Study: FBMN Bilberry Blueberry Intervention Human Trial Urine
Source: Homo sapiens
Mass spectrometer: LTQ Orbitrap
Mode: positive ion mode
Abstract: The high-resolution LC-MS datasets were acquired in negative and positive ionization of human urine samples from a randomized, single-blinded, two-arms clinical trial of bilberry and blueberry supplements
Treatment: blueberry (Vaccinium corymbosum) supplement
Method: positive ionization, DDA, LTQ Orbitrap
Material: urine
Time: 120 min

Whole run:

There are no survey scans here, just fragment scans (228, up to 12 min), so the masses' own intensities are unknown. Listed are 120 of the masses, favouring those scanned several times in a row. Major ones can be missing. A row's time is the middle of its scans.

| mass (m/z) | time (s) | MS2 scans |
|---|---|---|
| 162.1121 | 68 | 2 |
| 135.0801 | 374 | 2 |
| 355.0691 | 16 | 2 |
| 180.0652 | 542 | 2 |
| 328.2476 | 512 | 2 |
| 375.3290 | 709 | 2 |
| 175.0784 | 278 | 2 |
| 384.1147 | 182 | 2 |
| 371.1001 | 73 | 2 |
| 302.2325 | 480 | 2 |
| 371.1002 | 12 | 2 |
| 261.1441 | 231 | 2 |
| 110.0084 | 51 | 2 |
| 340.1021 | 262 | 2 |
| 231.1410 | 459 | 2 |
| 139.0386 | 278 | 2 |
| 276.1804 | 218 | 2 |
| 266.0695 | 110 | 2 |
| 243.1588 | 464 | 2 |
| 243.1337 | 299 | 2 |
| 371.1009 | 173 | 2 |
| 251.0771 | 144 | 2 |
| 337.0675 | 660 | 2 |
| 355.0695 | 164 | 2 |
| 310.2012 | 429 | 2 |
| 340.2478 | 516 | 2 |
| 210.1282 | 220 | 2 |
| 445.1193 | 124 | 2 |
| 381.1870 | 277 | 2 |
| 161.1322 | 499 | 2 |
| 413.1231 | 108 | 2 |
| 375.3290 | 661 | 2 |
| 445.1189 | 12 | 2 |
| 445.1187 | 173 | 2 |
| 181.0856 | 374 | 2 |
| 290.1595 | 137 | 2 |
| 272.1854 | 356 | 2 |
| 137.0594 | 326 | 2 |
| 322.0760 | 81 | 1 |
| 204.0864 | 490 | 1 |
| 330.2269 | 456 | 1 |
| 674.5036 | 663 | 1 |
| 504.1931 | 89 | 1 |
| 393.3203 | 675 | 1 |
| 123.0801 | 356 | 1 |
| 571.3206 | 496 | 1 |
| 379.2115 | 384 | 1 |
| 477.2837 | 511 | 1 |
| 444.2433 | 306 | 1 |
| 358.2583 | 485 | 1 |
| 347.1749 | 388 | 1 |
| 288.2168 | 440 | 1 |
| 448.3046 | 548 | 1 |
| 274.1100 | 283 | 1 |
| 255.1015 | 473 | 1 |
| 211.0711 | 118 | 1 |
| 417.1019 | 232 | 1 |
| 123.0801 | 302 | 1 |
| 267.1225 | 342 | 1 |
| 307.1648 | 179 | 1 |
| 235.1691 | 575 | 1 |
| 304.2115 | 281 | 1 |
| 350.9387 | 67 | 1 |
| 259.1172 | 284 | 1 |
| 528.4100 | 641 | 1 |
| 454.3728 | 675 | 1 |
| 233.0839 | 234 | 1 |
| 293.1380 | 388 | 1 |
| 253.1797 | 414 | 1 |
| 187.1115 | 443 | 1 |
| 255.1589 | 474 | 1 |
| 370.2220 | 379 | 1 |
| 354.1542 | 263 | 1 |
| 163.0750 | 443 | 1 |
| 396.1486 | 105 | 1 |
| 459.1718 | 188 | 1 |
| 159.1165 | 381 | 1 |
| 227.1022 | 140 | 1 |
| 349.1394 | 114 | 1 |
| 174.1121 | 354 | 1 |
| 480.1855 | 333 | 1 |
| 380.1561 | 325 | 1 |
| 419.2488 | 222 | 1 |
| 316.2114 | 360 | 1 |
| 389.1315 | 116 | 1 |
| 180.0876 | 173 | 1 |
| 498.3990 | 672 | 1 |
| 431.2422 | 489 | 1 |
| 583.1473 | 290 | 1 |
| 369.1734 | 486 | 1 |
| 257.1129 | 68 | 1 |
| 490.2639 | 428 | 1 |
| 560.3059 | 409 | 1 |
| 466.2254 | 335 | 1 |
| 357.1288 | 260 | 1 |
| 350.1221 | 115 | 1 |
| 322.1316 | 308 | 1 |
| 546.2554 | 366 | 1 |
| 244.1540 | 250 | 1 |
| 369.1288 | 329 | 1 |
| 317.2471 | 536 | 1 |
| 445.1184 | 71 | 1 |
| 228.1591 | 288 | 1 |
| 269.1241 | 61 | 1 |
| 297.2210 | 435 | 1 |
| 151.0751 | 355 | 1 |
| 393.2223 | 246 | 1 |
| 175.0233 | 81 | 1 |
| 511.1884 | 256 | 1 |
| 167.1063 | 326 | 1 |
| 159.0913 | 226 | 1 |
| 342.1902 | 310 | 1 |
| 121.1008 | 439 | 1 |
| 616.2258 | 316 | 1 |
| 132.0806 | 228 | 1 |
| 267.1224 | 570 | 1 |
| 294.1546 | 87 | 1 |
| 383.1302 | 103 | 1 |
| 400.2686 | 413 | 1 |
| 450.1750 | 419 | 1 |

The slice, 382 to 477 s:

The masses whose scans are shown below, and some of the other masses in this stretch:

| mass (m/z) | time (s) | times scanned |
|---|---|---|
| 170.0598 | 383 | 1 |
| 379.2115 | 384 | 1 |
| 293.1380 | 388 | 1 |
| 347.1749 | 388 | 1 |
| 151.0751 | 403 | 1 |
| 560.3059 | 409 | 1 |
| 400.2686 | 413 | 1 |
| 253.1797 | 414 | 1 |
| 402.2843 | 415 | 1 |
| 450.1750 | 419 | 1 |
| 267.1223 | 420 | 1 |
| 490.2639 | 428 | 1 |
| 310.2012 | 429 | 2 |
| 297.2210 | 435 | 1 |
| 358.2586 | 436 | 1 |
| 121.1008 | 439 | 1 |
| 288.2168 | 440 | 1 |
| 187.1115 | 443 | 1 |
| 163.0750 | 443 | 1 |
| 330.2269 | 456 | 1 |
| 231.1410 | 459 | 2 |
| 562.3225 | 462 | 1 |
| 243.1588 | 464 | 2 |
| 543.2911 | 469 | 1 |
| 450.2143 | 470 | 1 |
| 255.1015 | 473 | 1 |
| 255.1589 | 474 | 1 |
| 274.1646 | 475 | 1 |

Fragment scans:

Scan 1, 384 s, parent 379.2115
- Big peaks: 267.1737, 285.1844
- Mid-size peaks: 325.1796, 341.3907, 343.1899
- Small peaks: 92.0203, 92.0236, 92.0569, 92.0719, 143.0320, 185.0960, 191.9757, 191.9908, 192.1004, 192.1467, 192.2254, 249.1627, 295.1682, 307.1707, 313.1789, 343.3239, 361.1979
Assigned product ions: 343.1899 C21H27O4+, 325.1796 C21H25O3+, 285.1844 C19H25O2+, 267.1737 C19H23O+. Ion C21H31O6+, likely [M+H]+ of C21H30O6; structure open. Estimated probability 0.95. Likely class: Steroids and steroid derivatives.
Chance of each structure for C21H30O6 [M+H]+: 0.24 6-beta-Hydroxycortisol, CC12CCC(=O)C=C1C(O)CC1C2C(O)CC2(C)C1CCC2(O)C(=O)CO | 0.17 18-hydroxycortisol, CC12CCC(=O)C=C1CCC1C2C(O)CC2(CO)C1CCC2(O)C(=O)CO | 0.08 CC12C=CC(=O)CC1(O)CCC1C2C(O)CC2(C)C1CCC2(O)C(=O)CO | 0.07 CC12CCC(=O)C=C1CC(O)C1C2C(O)CC2(C)C1CCC2(O)C(=O)CO | 0.05 CC12CCC(=O)C=C1CCC1C2C(O)CC2(C)C1CCC2(O)C(=O)C(O)O | 0.39 something else

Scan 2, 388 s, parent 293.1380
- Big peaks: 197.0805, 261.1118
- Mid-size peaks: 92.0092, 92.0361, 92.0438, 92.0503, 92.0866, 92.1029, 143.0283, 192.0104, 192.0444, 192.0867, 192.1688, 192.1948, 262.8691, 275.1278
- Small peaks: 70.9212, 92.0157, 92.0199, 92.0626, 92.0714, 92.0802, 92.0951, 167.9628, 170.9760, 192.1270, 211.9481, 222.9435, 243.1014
Assigned product ions: 275.1278 C16H19O4+, 261.1118 C15H17O4+, 243.1014 C15H15O3+, 197.0805 C10H13O4+. Ion formula C16H21O5+; adduct and structure open. Estimated probability 0.92.

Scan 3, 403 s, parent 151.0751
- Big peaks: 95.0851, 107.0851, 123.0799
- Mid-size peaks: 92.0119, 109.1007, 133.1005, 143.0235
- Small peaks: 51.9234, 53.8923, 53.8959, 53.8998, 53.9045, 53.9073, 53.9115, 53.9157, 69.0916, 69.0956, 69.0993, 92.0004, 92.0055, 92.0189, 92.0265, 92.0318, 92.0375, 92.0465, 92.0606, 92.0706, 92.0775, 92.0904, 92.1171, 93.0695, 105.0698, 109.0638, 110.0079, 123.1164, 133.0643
Assigned ions: 123.0799 C8H11O+, 107.0851 C8H11+, 105.0698 C8H9+, 95.0851 C7H11+. Ion formula C9H11O2+; adduct and structure open. Estimated probability 0.99.
Chance of each structure for C9H10O2 [M+H]+: 0.07 2-Ethyl-4-(2-furanyl)-2-propenal, CCC(C=O)=Cc1ccco1 | 0.05 3,3-dimethyl-6-oxocyclohexa-1,4-diene-1-carbaldehyde, CC1(C)C=CC(=O)C(C=O)=C1 | 0.03 3-methylcyclohexa-3,5-diene-1,2-dicarbaldehyde, CC1=CC=CC(C=O)C1C=O | 0.85 something else

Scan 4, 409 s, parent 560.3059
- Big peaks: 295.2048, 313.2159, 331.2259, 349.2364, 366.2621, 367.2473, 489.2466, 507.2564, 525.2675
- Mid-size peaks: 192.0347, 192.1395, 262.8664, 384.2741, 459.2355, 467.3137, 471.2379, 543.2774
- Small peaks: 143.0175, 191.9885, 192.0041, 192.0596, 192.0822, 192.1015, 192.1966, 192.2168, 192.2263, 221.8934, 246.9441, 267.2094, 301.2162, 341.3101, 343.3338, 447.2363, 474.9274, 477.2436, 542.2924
Fragment formulas: 367.2473 C21H35O5+, 331.2259 C21H31O3+. Ion formula C27H46NO11+; adduct and structure open. Estimated probability 1.00. Likely class: Steroids and steroid derivatives.

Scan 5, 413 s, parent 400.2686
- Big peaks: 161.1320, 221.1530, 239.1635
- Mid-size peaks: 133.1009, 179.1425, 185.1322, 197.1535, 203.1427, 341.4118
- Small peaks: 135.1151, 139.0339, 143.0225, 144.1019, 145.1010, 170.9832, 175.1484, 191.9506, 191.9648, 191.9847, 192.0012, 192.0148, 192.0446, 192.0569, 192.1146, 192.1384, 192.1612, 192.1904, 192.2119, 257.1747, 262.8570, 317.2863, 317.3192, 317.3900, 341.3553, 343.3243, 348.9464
Ion formula C21H38NO6+; adduct and structure open. Estimated probability 1.00. Likely class: Fatty Acyls.

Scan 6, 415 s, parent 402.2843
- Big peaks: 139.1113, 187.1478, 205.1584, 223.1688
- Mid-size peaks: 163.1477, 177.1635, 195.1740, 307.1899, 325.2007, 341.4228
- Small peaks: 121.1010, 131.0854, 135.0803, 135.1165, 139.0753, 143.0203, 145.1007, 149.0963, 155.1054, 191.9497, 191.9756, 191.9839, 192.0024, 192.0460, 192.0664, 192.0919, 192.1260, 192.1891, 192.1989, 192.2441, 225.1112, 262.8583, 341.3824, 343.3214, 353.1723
Assigned ions: 223.1688 C14H23O2+, 205.1584 C14H21O+. Ion formula C21H40NO6+; adduct and structure open. Estimated probability 0.96. Likely class: Fatty Acyls.

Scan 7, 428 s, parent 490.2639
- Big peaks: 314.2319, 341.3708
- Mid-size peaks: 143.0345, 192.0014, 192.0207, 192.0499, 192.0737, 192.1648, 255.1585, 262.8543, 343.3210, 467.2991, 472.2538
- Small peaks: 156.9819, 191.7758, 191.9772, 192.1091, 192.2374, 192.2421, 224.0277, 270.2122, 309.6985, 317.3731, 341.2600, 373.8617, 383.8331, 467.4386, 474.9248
Assigned ions: 472.2538 C23H38NO9+, 314.2319 C17H32NO4+, 255.1585 C14H23O4+, 192.0499 C6H10NO6+, 191.9772 C4H2NO8+. Ion formula probably C23H40NO10+. Estimated probability 0.83.

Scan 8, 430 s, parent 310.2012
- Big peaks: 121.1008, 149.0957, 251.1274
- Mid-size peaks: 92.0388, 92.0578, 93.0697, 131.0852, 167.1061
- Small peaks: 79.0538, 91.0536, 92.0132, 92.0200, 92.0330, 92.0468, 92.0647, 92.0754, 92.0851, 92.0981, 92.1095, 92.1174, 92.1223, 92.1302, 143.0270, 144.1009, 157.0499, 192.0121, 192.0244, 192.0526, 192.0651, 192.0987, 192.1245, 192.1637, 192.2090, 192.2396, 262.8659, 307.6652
Fragment formulas: 251.1274 C14H19O4+, 149.0957 C10H13O+, 121.1008 C9H13+. Ion formula probably C17H28NO4+. Estimated probability 0.75. Likely class: Fatty Acyls.

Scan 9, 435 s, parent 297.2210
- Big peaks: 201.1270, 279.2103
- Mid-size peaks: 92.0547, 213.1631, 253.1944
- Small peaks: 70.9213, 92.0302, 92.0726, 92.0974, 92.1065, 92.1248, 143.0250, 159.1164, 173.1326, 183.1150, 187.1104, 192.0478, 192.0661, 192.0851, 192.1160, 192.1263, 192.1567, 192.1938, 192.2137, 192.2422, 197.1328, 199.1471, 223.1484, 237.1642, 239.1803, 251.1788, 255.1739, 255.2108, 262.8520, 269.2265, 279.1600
Assigned ions: 279.2103 C21H27+, 253.1944 C19H25+, 213.1631 C16H21+, 201.1270 C14H17O+. Ion formula C21H29O+; adduct and structure open. Estimated probability 0.97.

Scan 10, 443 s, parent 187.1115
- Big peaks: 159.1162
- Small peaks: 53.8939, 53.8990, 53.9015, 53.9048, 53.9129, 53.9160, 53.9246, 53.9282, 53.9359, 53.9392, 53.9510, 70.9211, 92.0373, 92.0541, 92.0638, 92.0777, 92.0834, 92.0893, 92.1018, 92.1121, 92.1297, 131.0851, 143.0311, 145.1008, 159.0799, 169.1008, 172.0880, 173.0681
Assigned product ions: 159.1162 C12H15+, 159.0799 C11H11O+. Ion formula C13H15O+; adduct and structure open. Estimated probability 0.98.

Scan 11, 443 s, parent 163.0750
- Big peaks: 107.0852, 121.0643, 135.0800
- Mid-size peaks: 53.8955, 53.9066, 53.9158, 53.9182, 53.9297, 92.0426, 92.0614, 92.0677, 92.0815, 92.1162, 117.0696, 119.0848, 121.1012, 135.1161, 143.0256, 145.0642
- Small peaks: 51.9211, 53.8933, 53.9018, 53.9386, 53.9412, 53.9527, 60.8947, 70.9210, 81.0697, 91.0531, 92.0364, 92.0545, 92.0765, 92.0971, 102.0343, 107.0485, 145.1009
Fragments: 135.0800 C9H11O+, 121.0643 C8H9O+, 117.0696 C9H9+, 107.0852 C8H11+. Ion C10H11O2+, likely [M+H]+ of C10H10O2; structure open. Estimated probability 0.80.

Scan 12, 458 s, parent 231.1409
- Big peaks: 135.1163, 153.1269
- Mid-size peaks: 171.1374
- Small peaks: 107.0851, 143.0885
Assigned ions: 171.1374 C10H19O2+, 153.1269 C10H17O+, 143.0885 C8H15S+, 135.1163 C10H15+. Ion formula C12H23O2S+; adduct and structure open. Estimated probability 0.99.

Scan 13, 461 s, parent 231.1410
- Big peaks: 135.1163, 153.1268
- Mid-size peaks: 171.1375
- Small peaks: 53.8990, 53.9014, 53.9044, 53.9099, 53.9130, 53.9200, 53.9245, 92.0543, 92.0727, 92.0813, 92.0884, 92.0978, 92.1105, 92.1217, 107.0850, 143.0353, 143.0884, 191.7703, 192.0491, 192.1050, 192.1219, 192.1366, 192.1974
Ion formula probably C12H23O2S+. This scan alone may not settle the call. Estimated probability 0.89.

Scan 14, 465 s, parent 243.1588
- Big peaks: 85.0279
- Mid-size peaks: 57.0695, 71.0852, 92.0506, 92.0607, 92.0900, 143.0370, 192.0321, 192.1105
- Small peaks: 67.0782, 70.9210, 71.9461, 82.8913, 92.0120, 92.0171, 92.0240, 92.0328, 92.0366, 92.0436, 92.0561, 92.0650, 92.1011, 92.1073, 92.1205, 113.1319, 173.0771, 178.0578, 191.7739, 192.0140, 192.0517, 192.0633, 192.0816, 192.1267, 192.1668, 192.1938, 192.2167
Ion formula probably C13H23O4+. This scan alone may not settle the call. Estimated probability 0.79.

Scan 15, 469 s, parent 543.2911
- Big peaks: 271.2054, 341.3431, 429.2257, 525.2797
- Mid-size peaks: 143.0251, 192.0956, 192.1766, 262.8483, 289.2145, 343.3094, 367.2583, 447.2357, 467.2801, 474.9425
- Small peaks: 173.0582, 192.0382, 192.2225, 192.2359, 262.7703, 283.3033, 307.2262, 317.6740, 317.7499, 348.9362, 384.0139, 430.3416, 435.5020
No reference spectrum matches. No formula scored well. Mass differences fit H2O to 525.2797, C6H8O6 to 367.2583.

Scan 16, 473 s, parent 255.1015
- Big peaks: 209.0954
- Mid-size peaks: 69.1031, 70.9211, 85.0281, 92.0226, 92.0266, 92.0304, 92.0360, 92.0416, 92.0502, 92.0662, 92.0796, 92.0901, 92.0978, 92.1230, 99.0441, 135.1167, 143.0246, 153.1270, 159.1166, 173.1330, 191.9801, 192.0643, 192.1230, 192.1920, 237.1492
Assigned product ions: 209.0954 C15H13O+, 85.0281 C4H5O2+. Ion C16H15O3+, likely [M+H]+ of C16H14O3; structure open. Much of the strong signal is not assigned to this ion.

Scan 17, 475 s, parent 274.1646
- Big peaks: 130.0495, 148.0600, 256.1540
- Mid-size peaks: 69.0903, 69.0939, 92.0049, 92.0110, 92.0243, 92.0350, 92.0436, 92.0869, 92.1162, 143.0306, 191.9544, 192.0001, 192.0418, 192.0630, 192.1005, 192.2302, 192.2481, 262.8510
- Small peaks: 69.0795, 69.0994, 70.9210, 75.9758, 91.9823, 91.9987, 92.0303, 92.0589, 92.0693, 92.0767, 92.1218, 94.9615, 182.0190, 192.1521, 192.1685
Assigned ions: 256.1540 C13H22NO4+, 192.1005 C11H14NO2+, 148.0600 C5H10NO4+, 130.0495 C5H8NO3+, 92.0350 C2H6NO3+. Ion C13H24NO5+, likely [M+H]+ of C13H23NO5; structure open. Estimated probability 0.81.
Chance of each structure for C13H23NO5 [M+H]+: 0.15 Glu-C8:0, CCCCCCCC(=O)NC(CCC(=O)O)C(=O)O | 0.85 something else

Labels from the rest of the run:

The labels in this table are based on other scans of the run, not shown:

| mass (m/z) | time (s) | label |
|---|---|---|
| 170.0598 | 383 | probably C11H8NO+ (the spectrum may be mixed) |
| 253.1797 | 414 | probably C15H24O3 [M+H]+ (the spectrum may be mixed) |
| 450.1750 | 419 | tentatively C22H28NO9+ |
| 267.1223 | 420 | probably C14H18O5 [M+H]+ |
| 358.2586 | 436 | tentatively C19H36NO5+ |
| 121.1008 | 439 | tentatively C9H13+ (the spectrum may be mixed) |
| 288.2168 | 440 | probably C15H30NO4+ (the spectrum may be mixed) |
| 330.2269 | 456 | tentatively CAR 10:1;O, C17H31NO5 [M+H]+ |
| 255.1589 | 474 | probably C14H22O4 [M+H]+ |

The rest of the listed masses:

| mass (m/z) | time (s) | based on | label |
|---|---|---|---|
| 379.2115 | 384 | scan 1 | probably C21H30O6 [M+H]+ |
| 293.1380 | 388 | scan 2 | C16H21O5+ |
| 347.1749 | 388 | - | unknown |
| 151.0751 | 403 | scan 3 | C9H11O2+ |
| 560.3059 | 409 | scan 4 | C27H46NO11+ |
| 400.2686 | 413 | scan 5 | C21H38NO6+ |
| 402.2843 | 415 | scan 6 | C21H40NO6+ |
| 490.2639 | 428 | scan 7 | tentatively C23H40NO10+ |
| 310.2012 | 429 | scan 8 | tentatively C17H28NO4+ |
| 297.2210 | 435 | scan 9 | C21H29O+ |
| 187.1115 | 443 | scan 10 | C13H15O+ |
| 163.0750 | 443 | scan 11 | probably C10H10O2 [M+H]+ |
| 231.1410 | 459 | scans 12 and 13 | C12H23O2S+ |
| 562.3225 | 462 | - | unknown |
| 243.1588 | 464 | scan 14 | tentatively C13H23O4+ |
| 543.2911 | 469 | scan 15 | unknown |
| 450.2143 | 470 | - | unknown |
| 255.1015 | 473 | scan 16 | probably C16H14O3 [M+H]+ (the spectrum may be mixed) |
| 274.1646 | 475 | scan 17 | probably C13H23NO5 [M+H]+ |